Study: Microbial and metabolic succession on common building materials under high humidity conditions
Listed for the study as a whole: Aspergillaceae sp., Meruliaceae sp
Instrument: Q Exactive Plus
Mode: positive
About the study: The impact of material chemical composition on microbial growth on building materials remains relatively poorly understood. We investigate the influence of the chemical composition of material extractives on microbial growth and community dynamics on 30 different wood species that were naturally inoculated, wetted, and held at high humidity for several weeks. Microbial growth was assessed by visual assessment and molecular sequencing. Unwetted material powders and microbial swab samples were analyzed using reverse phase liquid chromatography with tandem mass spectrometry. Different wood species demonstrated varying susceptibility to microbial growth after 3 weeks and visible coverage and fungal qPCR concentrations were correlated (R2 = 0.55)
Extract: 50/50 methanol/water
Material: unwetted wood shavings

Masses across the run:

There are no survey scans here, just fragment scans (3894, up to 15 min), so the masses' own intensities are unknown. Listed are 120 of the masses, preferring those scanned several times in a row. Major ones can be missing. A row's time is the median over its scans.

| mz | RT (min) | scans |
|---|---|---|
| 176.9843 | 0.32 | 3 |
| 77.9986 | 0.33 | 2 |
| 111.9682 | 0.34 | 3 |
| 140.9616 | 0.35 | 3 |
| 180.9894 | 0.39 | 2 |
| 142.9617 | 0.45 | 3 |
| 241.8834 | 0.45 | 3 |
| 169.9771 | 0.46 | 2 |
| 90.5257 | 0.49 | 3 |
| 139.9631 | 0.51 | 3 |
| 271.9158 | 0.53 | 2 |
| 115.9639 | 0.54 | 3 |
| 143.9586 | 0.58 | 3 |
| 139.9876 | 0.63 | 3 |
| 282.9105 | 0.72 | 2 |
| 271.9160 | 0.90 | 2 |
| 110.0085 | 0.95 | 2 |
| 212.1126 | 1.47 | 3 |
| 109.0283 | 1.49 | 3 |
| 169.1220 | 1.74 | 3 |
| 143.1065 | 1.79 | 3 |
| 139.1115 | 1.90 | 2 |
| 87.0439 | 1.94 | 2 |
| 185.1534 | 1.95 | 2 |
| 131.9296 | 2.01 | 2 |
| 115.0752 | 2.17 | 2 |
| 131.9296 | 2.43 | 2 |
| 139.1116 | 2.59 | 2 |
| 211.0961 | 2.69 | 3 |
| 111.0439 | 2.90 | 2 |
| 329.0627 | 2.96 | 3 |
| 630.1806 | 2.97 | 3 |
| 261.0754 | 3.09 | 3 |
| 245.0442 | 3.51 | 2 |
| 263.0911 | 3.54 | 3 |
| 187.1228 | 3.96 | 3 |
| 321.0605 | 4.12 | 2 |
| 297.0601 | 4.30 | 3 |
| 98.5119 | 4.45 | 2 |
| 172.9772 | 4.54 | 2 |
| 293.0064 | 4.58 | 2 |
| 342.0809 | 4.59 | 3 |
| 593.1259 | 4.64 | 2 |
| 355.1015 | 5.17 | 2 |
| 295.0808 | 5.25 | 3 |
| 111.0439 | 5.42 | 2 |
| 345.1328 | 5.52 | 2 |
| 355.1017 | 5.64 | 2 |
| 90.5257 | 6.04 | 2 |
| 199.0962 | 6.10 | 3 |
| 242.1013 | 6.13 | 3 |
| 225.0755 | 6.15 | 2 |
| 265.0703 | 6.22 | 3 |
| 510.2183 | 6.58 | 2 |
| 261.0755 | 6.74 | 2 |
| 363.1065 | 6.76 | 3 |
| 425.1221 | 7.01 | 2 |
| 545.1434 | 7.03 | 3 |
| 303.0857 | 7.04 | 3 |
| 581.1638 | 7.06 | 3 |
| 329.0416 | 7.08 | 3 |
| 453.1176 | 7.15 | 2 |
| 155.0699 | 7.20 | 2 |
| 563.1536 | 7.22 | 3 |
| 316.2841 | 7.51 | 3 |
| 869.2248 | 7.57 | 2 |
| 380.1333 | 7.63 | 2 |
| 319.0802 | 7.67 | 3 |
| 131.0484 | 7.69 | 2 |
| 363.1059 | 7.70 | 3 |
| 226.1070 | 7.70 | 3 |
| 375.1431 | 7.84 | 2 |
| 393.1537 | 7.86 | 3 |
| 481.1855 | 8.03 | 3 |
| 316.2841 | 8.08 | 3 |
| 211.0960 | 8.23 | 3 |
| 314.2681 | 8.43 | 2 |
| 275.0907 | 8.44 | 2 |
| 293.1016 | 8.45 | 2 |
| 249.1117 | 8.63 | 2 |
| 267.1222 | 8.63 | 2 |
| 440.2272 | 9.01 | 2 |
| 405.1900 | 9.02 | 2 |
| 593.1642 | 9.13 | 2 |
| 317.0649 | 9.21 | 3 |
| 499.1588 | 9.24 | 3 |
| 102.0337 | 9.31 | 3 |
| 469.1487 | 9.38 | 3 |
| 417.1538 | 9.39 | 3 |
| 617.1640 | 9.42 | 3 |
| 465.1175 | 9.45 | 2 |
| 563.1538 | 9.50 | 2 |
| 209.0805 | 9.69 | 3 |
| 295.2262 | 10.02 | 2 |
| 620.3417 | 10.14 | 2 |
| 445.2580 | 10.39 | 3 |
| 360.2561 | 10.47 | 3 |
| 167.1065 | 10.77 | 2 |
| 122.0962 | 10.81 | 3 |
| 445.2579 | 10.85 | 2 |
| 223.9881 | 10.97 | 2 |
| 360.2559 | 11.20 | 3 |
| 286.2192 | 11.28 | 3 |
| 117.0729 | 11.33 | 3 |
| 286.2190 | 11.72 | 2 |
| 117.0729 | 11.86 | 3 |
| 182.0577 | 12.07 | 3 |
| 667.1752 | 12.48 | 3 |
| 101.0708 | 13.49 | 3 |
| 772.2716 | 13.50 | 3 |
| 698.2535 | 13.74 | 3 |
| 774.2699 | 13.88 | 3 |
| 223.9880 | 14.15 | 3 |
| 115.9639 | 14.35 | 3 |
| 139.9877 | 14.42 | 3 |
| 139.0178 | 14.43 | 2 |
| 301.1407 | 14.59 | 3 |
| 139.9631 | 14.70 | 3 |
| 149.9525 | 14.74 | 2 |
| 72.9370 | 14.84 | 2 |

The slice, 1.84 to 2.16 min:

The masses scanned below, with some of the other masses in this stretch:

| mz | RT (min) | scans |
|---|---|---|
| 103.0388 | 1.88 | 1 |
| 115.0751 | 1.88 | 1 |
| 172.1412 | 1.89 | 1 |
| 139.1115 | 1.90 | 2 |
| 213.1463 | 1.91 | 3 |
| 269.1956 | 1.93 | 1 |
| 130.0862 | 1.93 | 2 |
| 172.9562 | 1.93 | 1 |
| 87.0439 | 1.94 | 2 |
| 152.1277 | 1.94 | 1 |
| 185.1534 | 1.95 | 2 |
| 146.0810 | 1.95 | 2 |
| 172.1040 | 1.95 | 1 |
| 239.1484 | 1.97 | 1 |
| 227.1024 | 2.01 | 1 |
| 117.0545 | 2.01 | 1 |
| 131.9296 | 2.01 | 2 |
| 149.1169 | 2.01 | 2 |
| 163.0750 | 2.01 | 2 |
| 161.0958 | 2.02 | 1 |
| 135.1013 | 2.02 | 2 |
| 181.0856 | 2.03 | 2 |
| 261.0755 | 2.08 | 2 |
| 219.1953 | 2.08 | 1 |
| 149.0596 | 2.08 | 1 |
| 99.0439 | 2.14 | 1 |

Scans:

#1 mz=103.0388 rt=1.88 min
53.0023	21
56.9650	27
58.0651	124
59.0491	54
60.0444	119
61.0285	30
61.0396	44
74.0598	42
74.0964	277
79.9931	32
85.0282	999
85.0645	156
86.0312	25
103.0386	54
Ion C4H7O3+, likely [M+H]+ of C4H6O3; structure open.
Structure candidates for C4H6O3 [M+H]+, most likely first: Acetoacetic acid, CC(=O)CC(=O)O 0.29 | T-HCA, O=C(O)C=CCO 0.08 | something else 0.63
Fragment ions: 103.0386: precursor | 85.0282: C4H5O2+ loss of H2O | 59.0491: C3H7O+ loss of CO2

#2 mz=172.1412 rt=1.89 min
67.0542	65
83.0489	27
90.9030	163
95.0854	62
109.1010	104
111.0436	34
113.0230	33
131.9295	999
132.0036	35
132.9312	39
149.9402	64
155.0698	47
No confident match or formula.

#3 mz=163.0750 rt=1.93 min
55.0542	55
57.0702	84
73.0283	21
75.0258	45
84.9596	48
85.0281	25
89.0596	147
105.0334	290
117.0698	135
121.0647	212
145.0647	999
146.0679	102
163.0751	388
The ion is C10H11O2+. Possibly formed in the source.
Fragment ions: 163.0751: precursor | 145.0647: C10H9O+ loss of H2O | 121.0647: C8H9O+ loss of C2H2O | 117.0698: C9H9+ loss of CH2O2 | 105.0334: C7H5O+ loss of C3H6O | 55.0542: C4H7+

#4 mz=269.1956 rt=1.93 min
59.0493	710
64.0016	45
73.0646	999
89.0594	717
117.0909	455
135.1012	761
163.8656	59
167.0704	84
The ion is C12H29O6+.
Fragment ions: 135.1012: C6H15O3+ | 117.0909: C6H13O2+ | 89.0594: C4H9O2+ | 73.0646: C4H9O+ | 59.0493: C3H7O+

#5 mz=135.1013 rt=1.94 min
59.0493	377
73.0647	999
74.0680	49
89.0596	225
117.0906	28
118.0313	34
The ion is C6H15O3+. Likely class: Organooxygen compounds.
Fragment ions: 89.0596: C4H9O2+ loss of C2H6O | 73.0647: C4H9O+ loss of C2H6O2 | 59.0493: C3H7O+ loss of C3H8O2

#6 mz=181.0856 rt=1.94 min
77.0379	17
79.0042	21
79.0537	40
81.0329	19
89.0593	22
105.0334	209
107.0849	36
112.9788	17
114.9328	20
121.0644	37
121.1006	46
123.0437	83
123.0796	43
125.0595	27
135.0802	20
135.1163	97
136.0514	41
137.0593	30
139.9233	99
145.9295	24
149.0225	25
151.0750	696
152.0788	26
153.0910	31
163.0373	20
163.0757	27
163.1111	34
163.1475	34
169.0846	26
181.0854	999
Ion C10H13O3+, likely [M+H]+ of C10H12O3; structure open.
Fragment ions: 181.0854: precursor | 153.0910: C9H13O2+ loss of CO | 151.0750: C9H11O2+ loss of CH2O | 137.0593: C8H9O2+ loss of C2H4O | 123.0796: C8H11O+ loss of C2H2O2 | 123.0437: C7H7O2+ loss of C3H6O | 121.0644: C8H9O+ loss of C2H4O2 | 107.0849: C8H11+ loss of C2H2O3 | 105.0334: C7H5O+ loss of C3H8O2 | 79.0537: C6H7+

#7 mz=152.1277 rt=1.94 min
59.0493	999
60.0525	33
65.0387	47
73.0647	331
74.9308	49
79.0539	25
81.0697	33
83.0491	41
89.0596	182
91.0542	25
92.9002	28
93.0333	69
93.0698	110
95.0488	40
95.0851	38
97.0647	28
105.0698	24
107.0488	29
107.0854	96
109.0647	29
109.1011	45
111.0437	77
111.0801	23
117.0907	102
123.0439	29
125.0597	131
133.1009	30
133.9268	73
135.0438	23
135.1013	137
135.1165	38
Ion C6H18NO3+, likely [M+NH4]+ of C6H14O3; structure open.
Fragment ions: 135.1013: C6H15O3+ loss of NH3 | 117.0907: C6H13O2+ loss of H2O + NH3 | 89.0596: C4H9O2+ | 83.0491: C5H7O+ | 73.0647: C4H9O+ | 65.0387: C5H5+ | 59.0493: C3H7O+

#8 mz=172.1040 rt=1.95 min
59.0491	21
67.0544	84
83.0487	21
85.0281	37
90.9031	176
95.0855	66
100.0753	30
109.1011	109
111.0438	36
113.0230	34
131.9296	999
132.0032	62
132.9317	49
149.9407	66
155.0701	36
Fragments with one fitting formula: 109.1011 C8H13+, 95.0855 C7H11+.

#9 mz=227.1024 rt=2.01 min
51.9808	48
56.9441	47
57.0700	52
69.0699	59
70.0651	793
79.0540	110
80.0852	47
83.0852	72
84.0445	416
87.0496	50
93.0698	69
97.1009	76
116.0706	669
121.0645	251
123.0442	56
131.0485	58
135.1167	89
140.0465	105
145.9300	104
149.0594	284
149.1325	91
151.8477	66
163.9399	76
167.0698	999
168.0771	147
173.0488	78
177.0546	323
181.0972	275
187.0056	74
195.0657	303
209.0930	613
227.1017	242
Ion C10H15N2O4+, likely [M+H]+ of C10H14N2O4; structure open. Likely class: Carboxylic acids and derivatives.
Fragment ions: 227.1017: precursor | 181.0972: C9H13N2O2+ loss of CH2O2 | 168.0771: C9H12O3+• | 167.0698: C9H11O3+ loss of CH4N2O | 149.0594: C9H9O2+ loss of CH6N2O2 | 140.0465: C7H8O3+• | 131.0485: C9H7O+ | 123.0442: C7H7O2+ | 121.0645: C8H9O+ | 116.0706: C5H10NO2+ | 97.1009: C7H13+ | 93.0698: C7H9+ | 84.0445: C4H6NO+ | 83.0852: C6H11+ | 79.0540: C6H7+ | 70.0651: C4H8N+ | 69.0699: C5H9+ | 57.0700: C4H9+

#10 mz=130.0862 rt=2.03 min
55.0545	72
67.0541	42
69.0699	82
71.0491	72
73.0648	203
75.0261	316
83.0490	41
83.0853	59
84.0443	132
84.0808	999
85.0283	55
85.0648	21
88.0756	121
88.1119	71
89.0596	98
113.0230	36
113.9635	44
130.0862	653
Ion C6H12NO2+, likely [M+H]+ of C6H11NO2; structure open.
Fragment ions: 130.0862: precursor | 89.0596: C4H9O2+ loss of C2H3N | 88.0756: C4H10NO+ loss of C2H2O | 85.0283: C4H5O2+ loss of C2H7N | 84.0808: C5H10N+ loss of CH2O2 | 84.0443: C4H6NO+ loss of C2H6O | 83.0490: C5H7O+ loss of CH5NO | 73.0648: C4H9O+ loss of C2H3NO | 71.0491: C4H7O+ loss of C2H5NO | 69.0699: C5H9+ loss of CH3NO2 | 67.0541: C5H7+ loss of CH5NO2 | 55.0545: C4H7+ loss of C2H5NO2

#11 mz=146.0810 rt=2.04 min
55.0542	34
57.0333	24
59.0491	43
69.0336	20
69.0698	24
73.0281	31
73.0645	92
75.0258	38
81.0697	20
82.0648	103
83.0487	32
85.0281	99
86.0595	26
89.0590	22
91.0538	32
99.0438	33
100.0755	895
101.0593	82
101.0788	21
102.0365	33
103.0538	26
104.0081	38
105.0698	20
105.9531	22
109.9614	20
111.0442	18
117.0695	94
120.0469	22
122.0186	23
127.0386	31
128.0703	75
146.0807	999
Ion C6H12NO3+, likely [M+H]+ of C6H11NO3; structure open. Likely class: Carboxylic acids and derivatives.
Structure candidates for C6H11NO3 [M+H]+, most likely first: CN1CC(O)CC1C(=O)O 0.06 | O=C(O)C1CCC(O)CN1 0.06 | something else 0.88
Fragment ions: 146.0807: precursor | 128.0703: C6H10NO2+ loss of H2O | 101.0593: C5H9O2+ loss of CH3NO | 100.0755: C5H10NO+ loss of CH2O2 | 85.0281: C4H5O2+ loss of C2H7NO | 82.0648: C5H8N+ loss of CH2O2 + H2O | 73.0645: C4H9O+ loss of C2H3NO2 | 59.0491: C3H7O+ loss of C3H5NO2

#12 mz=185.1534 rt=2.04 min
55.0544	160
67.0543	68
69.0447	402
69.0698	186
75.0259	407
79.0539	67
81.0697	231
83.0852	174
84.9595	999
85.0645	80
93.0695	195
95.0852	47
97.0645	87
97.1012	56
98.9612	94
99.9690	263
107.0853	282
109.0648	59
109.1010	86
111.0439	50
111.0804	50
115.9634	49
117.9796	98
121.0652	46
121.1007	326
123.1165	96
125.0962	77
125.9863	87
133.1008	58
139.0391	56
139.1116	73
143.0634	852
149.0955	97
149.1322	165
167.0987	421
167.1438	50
Ion C11H21O2+, likely [M+H]+ of C11H20O2; structure open. Much of the strong signal is not assigned to this ion.

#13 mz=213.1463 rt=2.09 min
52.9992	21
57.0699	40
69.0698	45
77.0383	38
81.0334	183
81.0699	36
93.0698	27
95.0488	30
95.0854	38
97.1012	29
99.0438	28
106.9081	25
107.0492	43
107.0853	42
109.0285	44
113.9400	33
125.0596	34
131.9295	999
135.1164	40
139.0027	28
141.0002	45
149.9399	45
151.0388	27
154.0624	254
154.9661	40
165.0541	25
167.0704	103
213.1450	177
The ion is C10H22NaO3+. This ion alone may not settle the call. Much of the strong signal is not assigned to this ion.

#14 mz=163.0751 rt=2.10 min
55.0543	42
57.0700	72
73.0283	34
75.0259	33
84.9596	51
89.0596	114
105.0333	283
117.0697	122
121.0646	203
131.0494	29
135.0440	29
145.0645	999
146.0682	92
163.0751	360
The ion is C10H11O2+.
Fragment ions: 163.0751: precursor | 145.0645: C10H9O+ loss of H2O | 121.0646: C8H9O+ loss of C2H2O | 117.0697: C9H9+ loss of CH2O2 | 105.0333: C7H5O+ loss of C3H6O | 55.0543: C4H7+

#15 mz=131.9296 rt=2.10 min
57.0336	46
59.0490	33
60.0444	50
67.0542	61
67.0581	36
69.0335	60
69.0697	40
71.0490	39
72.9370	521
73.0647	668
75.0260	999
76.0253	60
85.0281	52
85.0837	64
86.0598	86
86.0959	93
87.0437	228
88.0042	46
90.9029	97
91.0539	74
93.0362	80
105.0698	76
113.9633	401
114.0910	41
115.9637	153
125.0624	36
Likely inorganic or metal-containing ion. This scan alone may not settle the call.

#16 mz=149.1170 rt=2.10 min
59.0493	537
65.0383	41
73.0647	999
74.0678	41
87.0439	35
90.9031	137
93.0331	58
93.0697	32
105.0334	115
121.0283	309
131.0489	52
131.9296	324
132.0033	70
Ion C7H17O3+, likely [M+H]+ of C7H16O3; structure open. Likely class: Organooxygen compounds.
Fragment ions: 73.0647: C4H9O+ loss of C3H8O2 | 65.0383: C5H5+ | 59.0493: C3H7O+ loss of C4H10O2

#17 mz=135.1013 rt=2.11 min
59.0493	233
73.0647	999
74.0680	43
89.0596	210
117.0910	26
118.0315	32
[M+H]+ of C6H14O3, probably 2-(2-Ethoxyethoxy)ethanol, CCOCCOCCO. Likely class: Organooxygen compounds.
Structure candidates for C6H14O3 [M+H]+, most likely first: 2-(2-Ethoxyethoxy)ethanol, CCOCCOCCO 0.80 | something else 0.20
Fragment ions: 89.0596: C4H9O2+ loss of C2H6O | 73.0647: C4H9O+ from *CCOCC | 59.0493: C3H7O+ loss of C3H8O2

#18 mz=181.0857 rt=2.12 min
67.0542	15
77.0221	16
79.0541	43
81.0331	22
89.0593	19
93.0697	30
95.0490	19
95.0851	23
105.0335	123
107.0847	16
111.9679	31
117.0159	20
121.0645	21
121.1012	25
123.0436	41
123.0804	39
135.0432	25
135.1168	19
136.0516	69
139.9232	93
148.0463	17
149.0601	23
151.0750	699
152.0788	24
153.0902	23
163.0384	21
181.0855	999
Ion C10H13O3+, likely [M+H]+ of C10H12O3; structure open.
Fragment ions: 181.0855: precursor | 151.0750: C9H11O2+ loss of CH2O | 123.0804: C8H11O+ loss of C2H2O2 | 123.0436: C7H7O2+ loss of C3H6O | 105.0335: C7H5O+ loss of C3H8O2 | 93.0697: C7H9+ loss of C3H4O3 | 79.0541: C6H7+

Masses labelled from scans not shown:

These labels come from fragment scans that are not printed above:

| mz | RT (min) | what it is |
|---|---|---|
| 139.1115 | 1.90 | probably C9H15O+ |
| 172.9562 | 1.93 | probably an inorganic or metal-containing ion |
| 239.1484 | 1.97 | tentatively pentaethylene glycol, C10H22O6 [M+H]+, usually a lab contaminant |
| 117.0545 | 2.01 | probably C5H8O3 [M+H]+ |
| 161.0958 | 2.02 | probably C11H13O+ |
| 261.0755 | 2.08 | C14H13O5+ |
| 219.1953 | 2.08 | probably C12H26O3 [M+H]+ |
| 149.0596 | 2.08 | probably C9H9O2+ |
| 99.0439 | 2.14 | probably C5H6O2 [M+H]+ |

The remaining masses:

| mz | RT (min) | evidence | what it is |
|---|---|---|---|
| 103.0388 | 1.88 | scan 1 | probably C4H6O3 [M+H]+ |
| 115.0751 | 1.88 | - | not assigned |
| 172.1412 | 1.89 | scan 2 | not assigned |
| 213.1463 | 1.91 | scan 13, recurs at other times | probably C10H22NaO3+ (the spectrum may be mixed) (perhaps background, or a peak's tail) |
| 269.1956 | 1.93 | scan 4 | C12H29O6+ |
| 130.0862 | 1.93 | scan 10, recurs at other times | probably C6H11NO2 [M+H]+ (perhaps background, or a peak's tail) |
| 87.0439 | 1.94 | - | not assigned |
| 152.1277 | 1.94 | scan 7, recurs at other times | probably C6H14O3 [M+NH4]+ (perhaps background, or a peak's tail) |
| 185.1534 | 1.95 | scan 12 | probably C11H20O2 [M+H]+ (the spectrum may be mixed) |
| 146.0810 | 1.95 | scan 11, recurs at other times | probably C6H11NO3 [M+H]+ (perhaps background, or a peak's tail) |
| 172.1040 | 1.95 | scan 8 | not assigned |
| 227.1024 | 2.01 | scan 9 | probably C10H14N2O4 [M+H]+ |
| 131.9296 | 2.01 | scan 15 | probably an inorganic or metal-containing ion |
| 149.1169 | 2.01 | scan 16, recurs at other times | probably C7H16O3 [M+H]+ (perhaps background, or a peak's tail) |
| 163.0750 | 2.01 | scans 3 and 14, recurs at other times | C10H11O2+ (perhaps background, or a peak's tail) |
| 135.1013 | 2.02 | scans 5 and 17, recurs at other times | likely 2-(2-Ethoxyethoxy)ethanol, C6H14O3 [M+H]+, usually a lab contaminant (perhaps background, or a peak's tail) |
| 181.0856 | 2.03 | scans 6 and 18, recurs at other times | probably C10H12O3 [M+H]+ (perhaps background, or a peak's tail) |